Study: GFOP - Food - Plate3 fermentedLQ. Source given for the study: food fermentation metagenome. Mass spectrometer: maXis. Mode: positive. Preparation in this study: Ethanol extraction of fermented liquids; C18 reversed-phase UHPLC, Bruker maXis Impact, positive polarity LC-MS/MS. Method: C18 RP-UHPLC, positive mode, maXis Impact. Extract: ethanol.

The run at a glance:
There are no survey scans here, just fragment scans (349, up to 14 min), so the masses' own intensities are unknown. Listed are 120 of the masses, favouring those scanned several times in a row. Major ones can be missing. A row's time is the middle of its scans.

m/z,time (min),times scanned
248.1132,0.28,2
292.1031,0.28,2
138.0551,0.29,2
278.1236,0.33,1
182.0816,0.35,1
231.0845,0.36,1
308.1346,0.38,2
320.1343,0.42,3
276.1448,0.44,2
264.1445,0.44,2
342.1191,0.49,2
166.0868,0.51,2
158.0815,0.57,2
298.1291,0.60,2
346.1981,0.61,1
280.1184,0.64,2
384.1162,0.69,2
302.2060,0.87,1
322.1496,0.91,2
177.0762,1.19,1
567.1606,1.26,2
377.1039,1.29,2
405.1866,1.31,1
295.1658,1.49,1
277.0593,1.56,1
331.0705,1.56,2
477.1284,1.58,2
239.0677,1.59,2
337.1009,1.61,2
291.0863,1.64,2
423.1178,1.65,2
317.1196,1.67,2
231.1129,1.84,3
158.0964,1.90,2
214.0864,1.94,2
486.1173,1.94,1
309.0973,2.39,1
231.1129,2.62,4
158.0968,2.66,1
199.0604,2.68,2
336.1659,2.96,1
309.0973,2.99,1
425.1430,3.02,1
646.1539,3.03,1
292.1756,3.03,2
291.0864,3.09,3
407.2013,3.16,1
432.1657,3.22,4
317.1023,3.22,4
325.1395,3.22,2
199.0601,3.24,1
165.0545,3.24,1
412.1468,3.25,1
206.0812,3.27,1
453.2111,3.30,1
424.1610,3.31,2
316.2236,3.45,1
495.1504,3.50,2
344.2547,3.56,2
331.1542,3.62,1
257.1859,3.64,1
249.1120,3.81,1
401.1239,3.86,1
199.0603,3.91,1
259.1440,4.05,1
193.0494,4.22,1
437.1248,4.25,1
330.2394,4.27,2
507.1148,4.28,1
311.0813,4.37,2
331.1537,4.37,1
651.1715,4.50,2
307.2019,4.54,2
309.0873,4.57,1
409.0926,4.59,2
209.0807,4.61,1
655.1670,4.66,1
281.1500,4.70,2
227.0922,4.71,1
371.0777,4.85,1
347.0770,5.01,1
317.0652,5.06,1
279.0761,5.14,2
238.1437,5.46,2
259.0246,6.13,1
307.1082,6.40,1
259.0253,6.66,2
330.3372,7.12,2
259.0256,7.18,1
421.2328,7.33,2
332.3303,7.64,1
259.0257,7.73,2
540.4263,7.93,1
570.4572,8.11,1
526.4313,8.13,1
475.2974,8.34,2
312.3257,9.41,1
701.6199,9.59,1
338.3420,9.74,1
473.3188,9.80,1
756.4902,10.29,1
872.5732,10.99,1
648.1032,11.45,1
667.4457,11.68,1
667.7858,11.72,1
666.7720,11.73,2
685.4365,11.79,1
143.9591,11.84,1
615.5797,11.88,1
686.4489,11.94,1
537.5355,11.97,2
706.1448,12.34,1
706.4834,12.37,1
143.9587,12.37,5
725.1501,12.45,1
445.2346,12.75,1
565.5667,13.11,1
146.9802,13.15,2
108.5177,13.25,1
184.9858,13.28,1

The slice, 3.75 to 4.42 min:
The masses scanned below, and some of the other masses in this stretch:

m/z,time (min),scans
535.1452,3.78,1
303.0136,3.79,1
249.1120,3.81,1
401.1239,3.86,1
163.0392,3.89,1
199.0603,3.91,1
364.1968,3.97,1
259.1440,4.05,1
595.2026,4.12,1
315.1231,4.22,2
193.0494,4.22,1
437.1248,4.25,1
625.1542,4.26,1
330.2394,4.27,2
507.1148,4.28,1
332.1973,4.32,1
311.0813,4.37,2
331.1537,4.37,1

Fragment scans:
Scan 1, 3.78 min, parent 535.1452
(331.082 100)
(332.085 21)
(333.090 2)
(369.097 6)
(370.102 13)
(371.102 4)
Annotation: Best ion formula, uncertain: C25H27O13+.
Peak assignments:
369.097 C20H17O7+ loss of C5H10O6
331.082 C17H15O7+

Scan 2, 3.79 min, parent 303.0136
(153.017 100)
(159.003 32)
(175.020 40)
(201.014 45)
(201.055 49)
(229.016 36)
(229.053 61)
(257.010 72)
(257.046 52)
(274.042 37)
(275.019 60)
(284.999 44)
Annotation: Composition C14H7O8+; not identified further. A better scan would help confirm this.

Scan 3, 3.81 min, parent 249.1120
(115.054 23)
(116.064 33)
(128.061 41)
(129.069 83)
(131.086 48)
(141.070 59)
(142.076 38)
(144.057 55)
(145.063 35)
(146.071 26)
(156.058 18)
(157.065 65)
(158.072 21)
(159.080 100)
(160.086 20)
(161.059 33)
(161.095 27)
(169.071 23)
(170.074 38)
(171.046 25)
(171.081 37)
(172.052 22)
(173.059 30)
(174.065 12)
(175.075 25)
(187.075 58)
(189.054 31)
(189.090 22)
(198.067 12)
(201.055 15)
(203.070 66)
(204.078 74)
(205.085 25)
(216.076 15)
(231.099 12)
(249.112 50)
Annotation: Composition C14H17O4+; not identified further.
Peak assignments:
249.112 precursor
204.078 C12H12O3+•
203.070 C12H11O3+ loss of C2H6O
201.055 C12H9O3+
189.054 C11H9O3+ loss of C3H8O
187.075 C12H11O2+ loss of C2H6O2
175.075 C11H11O2+ loss of C3H6O2
172.052 C11H8O2+•
171.081 C12H11O+ loss of C2H6O3
170.074 C12H10O+•
161.059 C10H9O2+ loss of C4H8O2
159.080 C11H11O+ loss of C3H6O3
157.065 C11H9O+ loss of C3H8O3
156.058 C11H8O+•
144.057 C10H8O+•
141.070 C11H9+ loss of C3H8O4
131.086 C10H11+ loss of C4H6O4
128.061 C10H8+•
115.054 C9H7+ loss of C5H10O4

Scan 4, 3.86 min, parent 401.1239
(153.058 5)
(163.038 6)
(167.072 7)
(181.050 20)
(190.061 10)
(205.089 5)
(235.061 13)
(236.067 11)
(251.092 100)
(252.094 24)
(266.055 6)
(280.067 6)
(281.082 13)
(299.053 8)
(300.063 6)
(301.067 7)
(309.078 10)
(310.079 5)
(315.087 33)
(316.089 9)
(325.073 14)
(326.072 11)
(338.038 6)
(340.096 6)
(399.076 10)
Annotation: Formula: undetermined. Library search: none.

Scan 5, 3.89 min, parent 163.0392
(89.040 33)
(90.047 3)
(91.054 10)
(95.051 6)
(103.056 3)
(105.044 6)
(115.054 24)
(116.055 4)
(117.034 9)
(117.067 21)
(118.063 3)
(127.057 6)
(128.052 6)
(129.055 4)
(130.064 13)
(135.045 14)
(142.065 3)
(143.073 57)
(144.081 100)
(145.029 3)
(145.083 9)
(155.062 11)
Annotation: Best ion formula, uncertain: C9H7O3+. Much of the strong signal is not assigned to this ion.

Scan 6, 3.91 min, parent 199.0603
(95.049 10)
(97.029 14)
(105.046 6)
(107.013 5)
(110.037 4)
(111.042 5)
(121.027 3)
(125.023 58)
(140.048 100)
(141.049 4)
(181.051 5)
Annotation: [M+H]+ of Syringic acid (C9H10O5); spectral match. COc1cc(C(=O)O)cc(OC)c1O No standard was run, so an isomer is possible.
Peak assignments:
181.051 C9H9O4+ loss of H2O
140.048 C7H8O3+•
125.023 C6H5O3+ loss of C3H6O2
97.029 C5H5O2+ loss of C4H6O3
95.049 C6H7O+ loss of C3H4O4

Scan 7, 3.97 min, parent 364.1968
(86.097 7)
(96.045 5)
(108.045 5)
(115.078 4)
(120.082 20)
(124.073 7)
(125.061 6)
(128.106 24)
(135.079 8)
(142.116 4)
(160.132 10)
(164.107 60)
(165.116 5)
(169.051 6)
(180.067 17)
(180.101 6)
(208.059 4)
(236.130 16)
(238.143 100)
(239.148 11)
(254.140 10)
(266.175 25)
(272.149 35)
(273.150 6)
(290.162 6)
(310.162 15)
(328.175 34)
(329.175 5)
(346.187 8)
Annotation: Precursor loses 2 H2O to 328.175. Low-mass fragments fit 125.061 C7H9O2+, 96.045 C5H6NO+, 86.097 C5H12N+. Formula: undetermined. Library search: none.

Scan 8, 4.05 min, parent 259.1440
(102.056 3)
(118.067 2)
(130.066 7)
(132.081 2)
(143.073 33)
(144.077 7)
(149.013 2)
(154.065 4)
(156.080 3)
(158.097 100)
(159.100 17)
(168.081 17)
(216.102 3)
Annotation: C15H19N2O2+; most likely C15H18N2O2 as [M+H]+. No structure assigned.
Possible structures for C15H18N2O2 [M+H]+ (probability):
CCOC(=O)C1Cc2c([nH]c3ccccc23)C(C)N1: 0.41
CCOC(=O)C1NCc2[nH]c3ccccc3c2C1C: 0.10
CCOC(=O)C1Cc2c[nH]c3cccc(c23)C(C)N1 (in silico): 0.03
other: 0.46
Peak assignments:
168.081 C12H10N+ loss of C3H9NO2
158.097 C11H12N+ loss of C4H7NO2
143.073 C10H9N+•
130.066 C9H8N+ loss of C6H11NO2

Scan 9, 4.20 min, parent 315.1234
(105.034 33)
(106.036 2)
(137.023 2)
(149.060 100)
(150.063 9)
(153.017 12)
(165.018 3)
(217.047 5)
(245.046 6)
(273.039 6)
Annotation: Likely Diethylene glycol dibenzoate, O=C(OCCOCCOC(=O)c1ccccc1)c1ccccc1 (C18H18O5, [M+H]+).
Possible structures for C18H18O5 [M+H]+ (probability):
Diethylene glycol dibenzoate, O=C(OCCOCCOC(=O)c1ccccc1)c1ccccc1: 0.82
other: 0.18
Peak assignments:
245.046 C13H9O5+ loss of C5H10
149.060 C9H9O2+ (*CCOC(=O)c1ccccc1)
105.034 C7H5O+ benzoyl

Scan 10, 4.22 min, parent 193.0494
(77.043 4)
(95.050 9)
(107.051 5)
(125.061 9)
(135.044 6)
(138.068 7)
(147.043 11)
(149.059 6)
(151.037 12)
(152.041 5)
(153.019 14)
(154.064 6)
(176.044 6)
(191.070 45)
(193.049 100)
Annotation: Composition C10H9O4+; not identified further. A better scan would help confirm this.

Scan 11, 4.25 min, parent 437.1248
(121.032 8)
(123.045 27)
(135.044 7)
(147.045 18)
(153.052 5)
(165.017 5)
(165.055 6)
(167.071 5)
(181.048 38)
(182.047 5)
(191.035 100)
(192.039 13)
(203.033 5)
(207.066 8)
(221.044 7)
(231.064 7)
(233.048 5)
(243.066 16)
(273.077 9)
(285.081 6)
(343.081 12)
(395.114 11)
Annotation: C24H21O8+; most likely C24H20O8 as [M+H]+. No structure assigned. Likely class: Flavonoids.
Peak assignments:
395.114 C22H19O7+ loss of C2H2O
343.081 C18H15O7+ loss of C6H6O
273.077 C15H13O5+ loss of C9H8O3
243.066 C14H11O4+ loss of C10H10O4
207.066 C11H11O4+
191.035 C10H7O4+
167.071 C9H11O3+
165.055 C9H9O3+
147.045 C9H7O2+
135.044 C8H7O2+
123.045 C7H7O2+

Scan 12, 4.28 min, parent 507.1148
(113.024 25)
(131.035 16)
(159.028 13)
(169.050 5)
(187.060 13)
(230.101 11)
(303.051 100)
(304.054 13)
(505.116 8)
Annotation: Tentatively CCOC(=O)C1OC(Oc2c(-c3ccc(O)c(O)c3)oc3cc(O)cc(O)c3c2=O)C(O)C(O)C1O or a related isomer (C23H22O13, [M+H]+). Likely class: Flavonoids.
Possible structures for C23H22O13 [M+H]+ (probability):
CCOC(=O)C1OC(Oc2c(-c3ccc(O)c(O)c3)oc3cc(O)cc(O)c3c2=O)C(O)C(O)C1O: 0.25
other: 0.75
Peak assignments:
303.051 C15H11O7+
187.060 C8H11O5+
169.050 C8H9O4+
159.028 C6H7O5+
131.035 C5H7O4+
113.024 C5H5O3+

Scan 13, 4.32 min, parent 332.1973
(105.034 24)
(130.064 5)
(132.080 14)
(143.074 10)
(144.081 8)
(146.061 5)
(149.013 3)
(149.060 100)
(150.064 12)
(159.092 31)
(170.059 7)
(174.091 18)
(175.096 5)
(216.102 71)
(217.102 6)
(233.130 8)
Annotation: C18H26N3O3+; most likely C18H25N3O3 as [M+H]+. No structure assigned. Likely class: Carboxylic acids and derivatives.
Possible structures for C18H25N3O3 [M+H]+ (probability):
CCOC(=O)C(Cc1c[nH]c2ccccc12)NC(=O)C(N)C(C)C (in silico): 0.22
other: 0.78
Peak assignments:
233.130 C13H17N2O2+ loss of C5H9NO
217.102 C17H13+
216.102 C13H14NO2+ loss of C5H12N2O
174.091 C11H12NO+ loss of C7H14N2O2
159.092 C10H11N2+ loss of C8H15NO3
149.060 C9H9O2+ loss of C9H17N3O
146.061 C9H8NO+ loss of C9H18N2O2
144.081 C10H10N+ loss of C8H16N2O3
105.034 C7H5O+

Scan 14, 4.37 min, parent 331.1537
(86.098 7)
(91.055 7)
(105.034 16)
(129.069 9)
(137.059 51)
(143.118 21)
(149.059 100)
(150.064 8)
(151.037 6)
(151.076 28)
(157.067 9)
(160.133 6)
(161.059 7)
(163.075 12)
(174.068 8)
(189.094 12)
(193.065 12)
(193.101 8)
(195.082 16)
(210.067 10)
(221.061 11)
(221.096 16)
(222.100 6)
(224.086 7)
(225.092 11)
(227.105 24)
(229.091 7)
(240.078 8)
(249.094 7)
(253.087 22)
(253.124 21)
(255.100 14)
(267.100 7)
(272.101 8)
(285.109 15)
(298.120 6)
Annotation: C19H23O5+; most likely C19H22O5 as [M+H]+. No structure assigned. A better scan would help confirm this.
Peak assignments:
253.124 C17H17O2+ loss of C2H6O3
253.087 C16H13O3+
225.092 C15H13O2+ loss of C4H10O3
221.096 C16H13O+
193.101 C15H13+ loss of C4H10O5
163.075 C10H11O2+ loss of C9H12O3
161.059 C10H9O2+ loss of C9H14O3
151.076 C9H11O2+ loss of C10H12O3
149.059 C9H9O2+ loss of C10H14O3
137.059 C8H9O2+ loss of C11H14O3
105.034 C7H5O+
91.055 C7H7+

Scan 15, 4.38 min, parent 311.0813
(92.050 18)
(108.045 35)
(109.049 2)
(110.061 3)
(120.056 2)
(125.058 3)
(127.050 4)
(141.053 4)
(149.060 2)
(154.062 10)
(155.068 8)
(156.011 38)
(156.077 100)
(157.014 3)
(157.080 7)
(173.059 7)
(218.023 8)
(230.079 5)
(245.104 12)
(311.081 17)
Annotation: Likely Sulfadimethoxine, COc1cc(NS(=O)(=O)c2ccc(N)cc2)nc(OC)n1 (C12H14N4O4S, [M+H]+). Likely class: Benzene and substituted derivatives.
Possible structures for C12H14N4O4S [M+H]+ (probability):
Sulfadimethoxine, COc1cc(NS(=O)(=O)c2ccc(N)cc2)nc(OC)n1: 0.79
sulphamoprine, COc1cc(OC)nc(NS(=O)(=O)c2ccc(N)cc2)n1: 0.09
Sulfadoxine, COc1ncnc(NS(=O)(=O)c2ccc(N)cc2)c1OC: 0.05
other: 0.07
Peak assignments:
311.081 precursor
245.104 C12H13N4O2+ loss of H2O2S
218.023 C6H8N3O4S+ (*S(=O)(=O)Nc1cc(OC)nc(OC)n1)
156.077 C6H10N3O2+ (*Nc1cc(OC)nc(OC)n1)
156.011 C6H6NO2S+ (*S(=O)(=O)c1ccc(N)cc1)
154.062 C6H8N3O2+ (*Nc1cc(OC)nc(OC)n1)
127.050 C5H7N2O2+ loss of C7H8N2O2S
108.045 C6H6NO+
92.050 C6H6N+ (*c1ccc(N)cc1)

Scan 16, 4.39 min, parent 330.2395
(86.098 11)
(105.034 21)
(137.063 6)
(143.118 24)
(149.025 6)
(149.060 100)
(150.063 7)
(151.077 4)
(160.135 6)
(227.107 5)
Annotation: Best ion formula, uncertain: C16H32N3O4+. This ion alone may not settle the call.
Peak assignments:
149.060 C9H9O2+
143.118 C7H15N2O+ loss of C9H17NO3
105.034 C7H5O+

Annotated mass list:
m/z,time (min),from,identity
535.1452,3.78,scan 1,tentatively C25H27O13+
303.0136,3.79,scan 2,probably C14H7O8+
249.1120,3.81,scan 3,C14H17O4+
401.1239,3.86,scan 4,not assigned
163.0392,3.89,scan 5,tentatively C9H7O3+ (the spectrum may be mixed)
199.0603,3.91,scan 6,"putatively Syringic acid, C9H10O5 [M+H]+"
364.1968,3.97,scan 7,not assigned
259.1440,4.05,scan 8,probably C15H18N2O2 [M+H]+
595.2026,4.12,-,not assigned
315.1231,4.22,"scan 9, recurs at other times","likely Diethylene glycol dibenzoate, C18H18O5 [M+H]+, usually a lab contaminant (perhaps background, or a peak's tail)"
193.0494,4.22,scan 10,probably C10H9O4+
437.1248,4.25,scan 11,probably C24H20O8 [M+H]+
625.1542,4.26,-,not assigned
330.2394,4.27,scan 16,tentatively C16H32N3O4+
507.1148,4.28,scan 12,"tentatively CCOC(=O)C1OC(Oc2c(-c3ccc(O)c(O)c3)oc3cc(O)cc(O)c3c2=O)C(O)C(O)C1O or an isomer, C23H22O13 [M+H]+"
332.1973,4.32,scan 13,probably C18H25N3O3 [M+H]+
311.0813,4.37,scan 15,"likely Sulfadimethoxine, C12H14N4O4S [M+H]+, often an added standard"
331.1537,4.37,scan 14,probably C19H22O5 [M+H]+